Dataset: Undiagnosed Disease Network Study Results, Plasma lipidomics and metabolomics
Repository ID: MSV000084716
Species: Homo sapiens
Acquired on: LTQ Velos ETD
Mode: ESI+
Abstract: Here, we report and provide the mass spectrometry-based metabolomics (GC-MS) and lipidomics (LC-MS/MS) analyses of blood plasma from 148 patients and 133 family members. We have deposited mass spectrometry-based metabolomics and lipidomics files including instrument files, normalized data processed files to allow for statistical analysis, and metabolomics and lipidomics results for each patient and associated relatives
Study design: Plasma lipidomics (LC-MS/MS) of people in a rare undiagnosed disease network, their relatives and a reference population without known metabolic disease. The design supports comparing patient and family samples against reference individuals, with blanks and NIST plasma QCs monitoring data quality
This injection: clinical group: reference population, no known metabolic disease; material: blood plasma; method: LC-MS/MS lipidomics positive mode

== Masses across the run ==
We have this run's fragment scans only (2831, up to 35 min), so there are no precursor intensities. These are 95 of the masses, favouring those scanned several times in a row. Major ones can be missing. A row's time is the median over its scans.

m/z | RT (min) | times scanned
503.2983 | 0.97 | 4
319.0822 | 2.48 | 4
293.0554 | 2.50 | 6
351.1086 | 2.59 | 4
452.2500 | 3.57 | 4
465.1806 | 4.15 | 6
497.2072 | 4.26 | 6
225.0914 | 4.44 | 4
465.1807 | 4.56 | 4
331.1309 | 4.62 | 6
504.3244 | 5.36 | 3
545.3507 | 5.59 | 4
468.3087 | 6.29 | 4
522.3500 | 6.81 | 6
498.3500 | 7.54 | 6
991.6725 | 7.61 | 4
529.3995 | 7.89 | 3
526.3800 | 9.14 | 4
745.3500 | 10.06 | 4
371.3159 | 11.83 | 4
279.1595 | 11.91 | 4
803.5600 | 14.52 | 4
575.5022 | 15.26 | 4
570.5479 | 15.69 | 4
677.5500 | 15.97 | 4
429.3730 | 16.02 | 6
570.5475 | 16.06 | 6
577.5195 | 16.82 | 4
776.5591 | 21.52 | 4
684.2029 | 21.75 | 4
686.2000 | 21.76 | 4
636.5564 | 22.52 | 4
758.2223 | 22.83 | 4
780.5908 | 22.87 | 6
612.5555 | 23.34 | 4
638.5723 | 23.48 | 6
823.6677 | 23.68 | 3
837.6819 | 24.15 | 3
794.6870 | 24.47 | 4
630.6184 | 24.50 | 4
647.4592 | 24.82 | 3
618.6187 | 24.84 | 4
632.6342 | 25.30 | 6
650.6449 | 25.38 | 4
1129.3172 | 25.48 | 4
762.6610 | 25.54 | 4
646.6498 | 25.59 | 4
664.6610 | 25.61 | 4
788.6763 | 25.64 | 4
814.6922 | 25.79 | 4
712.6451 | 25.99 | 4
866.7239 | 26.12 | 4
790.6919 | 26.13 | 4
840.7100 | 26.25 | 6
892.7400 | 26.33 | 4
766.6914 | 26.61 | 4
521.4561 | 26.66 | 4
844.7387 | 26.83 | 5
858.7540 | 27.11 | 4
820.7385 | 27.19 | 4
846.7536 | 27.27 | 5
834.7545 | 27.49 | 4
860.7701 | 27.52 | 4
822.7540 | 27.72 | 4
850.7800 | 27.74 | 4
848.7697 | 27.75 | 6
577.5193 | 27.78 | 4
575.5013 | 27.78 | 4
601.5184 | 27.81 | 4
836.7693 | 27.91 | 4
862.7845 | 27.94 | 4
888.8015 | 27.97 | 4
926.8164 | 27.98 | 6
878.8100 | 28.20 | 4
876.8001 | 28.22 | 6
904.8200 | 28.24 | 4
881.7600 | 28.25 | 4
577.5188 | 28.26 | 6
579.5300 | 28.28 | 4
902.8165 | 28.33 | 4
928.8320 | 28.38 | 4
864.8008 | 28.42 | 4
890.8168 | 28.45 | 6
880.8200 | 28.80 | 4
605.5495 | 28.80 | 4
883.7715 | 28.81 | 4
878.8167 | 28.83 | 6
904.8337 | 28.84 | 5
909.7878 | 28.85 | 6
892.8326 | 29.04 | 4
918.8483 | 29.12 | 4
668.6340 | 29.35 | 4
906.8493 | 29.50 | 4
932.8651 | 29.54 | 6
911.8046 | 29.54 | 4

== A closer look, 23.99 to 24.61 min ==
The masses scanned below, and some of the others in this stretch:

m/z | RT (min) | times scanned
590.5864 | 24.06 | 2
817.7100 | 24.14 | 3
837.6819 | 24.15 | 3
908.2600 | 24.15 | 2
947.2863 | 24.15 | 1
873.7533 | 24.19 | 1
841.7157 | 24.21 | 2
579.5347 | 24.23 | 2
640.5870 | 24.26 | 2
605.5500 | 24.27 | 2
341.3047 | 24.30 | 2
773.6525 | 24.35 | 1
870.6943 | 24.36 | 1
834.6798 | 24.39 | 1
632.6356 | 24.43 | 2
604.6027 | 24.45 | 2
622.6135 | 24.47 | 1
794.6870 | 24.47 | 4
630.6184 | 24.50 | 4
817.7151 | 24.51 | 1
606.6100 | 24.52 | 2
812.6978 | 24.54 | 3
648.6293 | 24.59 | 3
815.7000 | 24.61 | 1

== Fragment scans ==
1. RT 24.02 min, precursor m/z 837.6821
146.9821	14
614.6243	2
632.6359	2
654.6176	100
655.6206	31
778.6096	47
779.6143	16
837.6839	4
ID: Ion C47H95N2NaO6P+, likely [M+Na]+ of C47H95N2O6P; structure open. Class: Sphingolipids.
Annotated peaks: 146.9821: C2H5NaO4P+; 778.6096: C44H86NNaO6P+ loss of C3H9N; 837.6839: C47H95N2NaO6P+ precursor

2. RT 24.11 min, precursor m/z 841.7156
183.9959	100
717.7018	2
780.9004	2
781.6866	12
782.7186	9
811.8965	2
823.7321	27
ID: Tentative composition C49H98N2O6P+. A better scan would help confirm this.

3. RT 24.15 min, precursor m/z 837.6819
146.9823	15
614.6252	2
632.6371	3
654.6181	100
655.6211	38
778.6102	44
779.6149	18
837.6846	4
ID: Ion C47H95N2NaO6P+, likely [M+Na]+ of C47H95N2O6P; structure open. Class: Sphingolipids.
Annotated peaks: 146.9823: C2H5NaO4P+; 778.6102: C44H86NNaO6P+ loss of C3H9N; 837.6846: C47H95N2NaO6P+ precursor

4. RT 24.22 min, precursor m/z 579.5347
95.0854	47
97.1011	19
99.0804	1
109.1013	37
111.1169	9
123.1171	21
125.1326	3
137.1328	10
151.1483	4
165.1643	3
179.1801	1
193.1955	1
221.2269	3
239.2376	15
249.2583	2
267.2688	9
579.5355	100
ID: Ion formula C37H71O4+; adduct and structure open. Class: Glycerolipids.
Annotated peaks: 95.0854: C7H11+; 97.1011: C7H13+; 109.1013: C8H13+; 111.1169: C8H15+; 123.1171: C9H15+; 125.1326: C9H17+; 137.1328: C10H17+; 151.1483: C11H19+; 165.1643: C12H21+; 221.2269: C16H29+; 239.2376: C16H31O+; 249.2583: C18H33+; 267.2688: C18H35O+; 579.5355: C37H71O4+ precursor

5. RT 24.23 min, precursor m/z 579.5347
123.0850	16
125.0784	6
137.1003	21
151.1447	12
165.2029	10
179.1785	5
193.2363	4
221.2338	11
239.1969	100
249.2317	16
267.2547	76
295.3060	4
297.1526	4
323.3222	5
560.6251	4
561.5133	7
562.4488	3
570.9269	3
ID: Ion formula C37H71O4+; adduct and structure open. A better scan would help confirm this.

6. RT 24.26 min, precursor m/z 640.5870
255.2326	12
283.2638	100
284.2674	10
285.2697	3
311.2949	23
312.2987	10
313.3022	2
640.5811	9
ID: Tentative composition C39H78NO5+.
Annotated peaks: 255.2326: C16H31O2+; 283.2638: C18H35O2+; 311.2949: C20H39O2+; 640.5811: C39H78NO5+ precursor

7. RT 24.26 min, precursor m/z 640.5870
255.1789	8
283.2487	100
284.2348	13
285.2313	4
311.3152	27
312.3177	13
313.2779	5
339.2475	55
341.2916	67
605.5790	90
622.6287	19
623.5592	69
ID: Tentative composition C39H78NO5+.

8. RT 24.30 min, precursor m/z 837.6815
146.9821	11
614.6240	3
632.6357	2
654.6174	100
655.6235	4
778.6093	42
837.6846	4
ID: Likely the lipid SM 42:1;O2 (C47H95N2O6P, [M+Na]+).
Annotated peaks: 146.9821: C2H5NaO4P+; 778.6093: C44H86NNaO6P+ loss of C3H9N; 837.6846: C47H95N2NaO6P+ precursor

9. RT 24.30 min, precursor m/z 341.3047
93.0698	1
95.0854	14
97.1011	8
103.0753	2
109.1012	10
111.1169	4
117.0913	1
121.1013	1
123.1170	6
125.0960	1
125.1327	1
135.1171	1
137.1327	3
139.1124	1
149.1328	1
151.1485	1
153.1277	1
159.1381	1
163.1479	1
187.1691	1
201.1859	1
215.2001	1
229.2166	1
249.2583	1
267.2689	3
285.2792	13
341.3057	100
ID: Ion formula C21H41O3+; adduct and structure open. Class: Glycerolipids.
Annotated peaks: 95.0854: C7H11+; 97.1011: C7H13+; 103.0753: C5H11O2+; 109.1012: C8H13+; 111.1169: C8H15+; 117.0913: C6H13O2+; 121.1013: C9H13+; 123.1170: C9H15+; 125.0960: C8H13O+; 125.1327: C9H17+; 135.1171: C10H15+; 137.1327: C10H17+; 139.1124: C9H15O+; 149.1328: C11H17+; 151.1485: C11H19+ loss of C10H22O3; 153.1277: C10H17O+ loss of C11H24O2; 159.1381: C9H19O2+ loss of C12H22O; 187.1691: C11H23O2+ loss of C10H18O; 201.1859: C12H25O2+ loss of C9H16O; 229.2166: C14H29O2+ loss of C7H12O; 249.2583: C18H33+ loss of C3H8O3; 267.2689: C18H35O+ loss of C3H6O2; 285.2792: C18H37O2+ loss of C3H4O; 341.3057: C21H41O3+ precursor

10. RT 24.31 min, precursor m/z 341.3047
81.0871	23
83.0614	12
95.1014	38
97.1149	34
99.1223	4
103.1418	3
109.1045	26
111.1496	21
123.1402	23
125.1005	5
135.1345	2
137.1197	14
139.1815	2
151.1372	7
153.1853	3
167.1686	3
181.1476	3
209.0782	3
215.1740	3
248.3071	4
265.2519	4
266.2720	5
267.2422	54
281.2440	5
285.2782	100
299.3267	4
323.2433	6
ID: Tentative composition C21H41O3+. Some main peaks are unassigned, so the spectrum may be mixed.

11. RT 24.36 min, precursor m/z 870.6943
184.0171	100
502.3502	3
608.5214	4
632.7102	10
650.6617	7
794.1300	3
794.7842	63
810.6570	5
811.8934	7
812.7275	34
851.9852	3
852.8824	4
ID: Tentative composition C50H97NO8P+. A better scan would help confirm this.

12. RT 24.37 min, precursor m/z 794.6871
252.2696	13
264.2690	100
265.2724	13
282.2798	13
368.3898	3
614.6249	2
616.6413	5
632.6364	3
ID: Ion C48H92NO7+, likely [M+H-H2O]+ of C48H93NO8; structure open. Class: Sphingolipids.
Annotated peaks: 252.2696: C17H34N+; 264.2690: C18H34N+; 282.2798: C18H36NO+; 616.6413: C42H82NO+ loss of C6H10O6

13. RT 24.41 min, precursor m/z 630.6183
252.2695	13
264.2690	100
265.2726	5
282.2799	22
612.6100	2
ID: [M+H-H2O]+ of Cer 18:1;O2/24:1, C42H81NO3 (rule-based lipid annotation).
Annotated peaks: 252.2695: C17H34N+; 264.2690: C18H34N+; 282.2799: C18H36NO+

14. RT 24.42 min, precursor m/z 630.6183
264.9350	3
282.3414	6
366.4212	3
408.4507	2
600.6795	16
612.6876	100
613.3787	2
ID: Ion formula C42H80NO2+; adduct and structure open. A better scan would help confirm this. Some main peaks are unassigned, so the spectrum may be mixed.

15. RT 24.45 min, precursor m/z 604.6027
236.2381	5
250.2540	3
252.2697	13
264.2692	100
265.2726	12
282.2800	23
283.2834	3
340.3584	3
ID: [M+H-H2O]+ of Cer 18:1;O2/22:0, C40H79NO3 (rule-based lipid annotation). Double-bond positions are not determined.
Annotated peaks: 236.2381: C16H30N+; 252.2697: C17H34N+; 264.2692: C18H34N+; 282.2800: C18H36NO+

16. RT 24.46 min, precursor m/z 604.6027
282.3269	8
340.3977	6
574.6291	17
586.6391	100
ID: Reads as inorganic or metal-containing ion.

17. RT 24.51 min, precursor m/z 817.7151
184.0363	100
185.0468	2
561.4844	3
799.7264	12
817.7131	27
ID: Ion C47H98N2O6P+, likely [M+H]+ of C47H97N2O6P; structure open. Class: Sphingolipids. A better scan would help confirm this.
Annotated peaks: 184.0363: C4H11NO5P+; 817.7131: C47H98N2O6P+ precursor

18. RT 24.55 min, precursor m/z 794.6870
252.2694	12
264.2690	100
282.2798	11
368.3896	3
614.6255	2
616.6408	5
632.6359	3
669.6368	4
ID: Ion C48H92NO7+, likely [M+H-H2O]+ of C48H93NO8; structure open. Class: Sphingolipids.
Annotated peaks: 252.2694: C17H34N+; 264.2690: C18H34N+; 282.2798: C18H36NO+; 616.6408: C42H82NO+ loss of C6H10O6; 669.6368: C42H85O5+ loss of C6H7NO2

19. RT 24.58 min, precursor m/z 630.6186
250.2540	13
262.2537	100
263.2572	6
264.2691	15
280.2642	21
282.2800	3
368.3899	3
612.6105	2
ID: Ion formula C42H80NO2+; adduct and structure open. Class: Fatty Acyls.
Annotated peaks: 250.2540: C17H32N+; 262.2537: C18H32N+; 264.2691: C18H34N+; 280.2642: C18H34NO+

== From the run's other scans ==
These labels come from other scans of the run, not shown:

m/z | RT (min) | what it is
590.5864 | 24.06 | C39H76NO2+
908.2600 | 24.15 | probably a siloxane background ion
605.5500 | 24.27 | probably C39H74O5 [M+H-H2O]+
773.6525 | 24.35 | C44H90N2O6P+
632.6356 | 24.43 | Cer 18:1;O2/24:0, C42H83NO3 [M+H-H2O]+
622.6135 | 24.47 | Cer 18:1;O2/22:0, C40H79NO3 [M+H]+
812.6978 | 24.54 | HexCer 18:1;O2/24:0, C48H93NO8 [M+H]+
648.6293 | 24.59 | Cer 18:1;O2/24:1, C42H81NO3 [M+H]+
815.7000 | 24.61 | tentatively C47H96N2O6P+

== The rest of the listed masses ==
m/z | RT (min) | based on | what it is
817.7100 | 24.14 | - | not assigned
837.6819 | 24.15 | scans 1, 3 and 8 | likely SM 42:1;O2, C47H95N2O6P [M+Na]+
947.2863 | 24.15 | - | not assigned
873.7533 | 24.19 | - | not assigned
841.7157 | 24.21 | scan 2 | tentatively C49H98N2O6P+
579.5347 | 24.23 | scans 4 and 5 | C37H71O4+
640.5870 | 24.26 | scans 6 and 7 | tentatively C39H78NO5+
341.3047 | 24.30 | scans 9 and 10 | C21H41O3+
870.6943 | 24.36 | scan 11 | tentatively C50H97NO8P+
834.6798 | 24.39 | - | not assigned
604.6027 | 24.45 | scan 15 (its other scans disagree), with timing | probably [M+H-H2O]+ of the molecule that gives 622.6135 (Cer 18:1;O2/22:0)
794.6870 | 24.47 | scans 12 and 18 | probably C48H93NO8 [M+H-H2O]+
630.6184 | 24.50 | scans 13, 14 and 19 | Cer 18:1;O2/24:1, C42H81NO3 [M+H-H2O]+
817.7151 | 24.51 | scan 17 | probably C47H97N2O6P [M+H]+
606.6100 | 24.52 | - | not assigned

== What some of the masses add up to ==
- At 24.47 min, 2 masses probably come from one molecule, Cer 18:1;O2/22:0 (C40H79NO3): 622.6135 [M+H]+ and 604.6027 [M+H-H2O]+.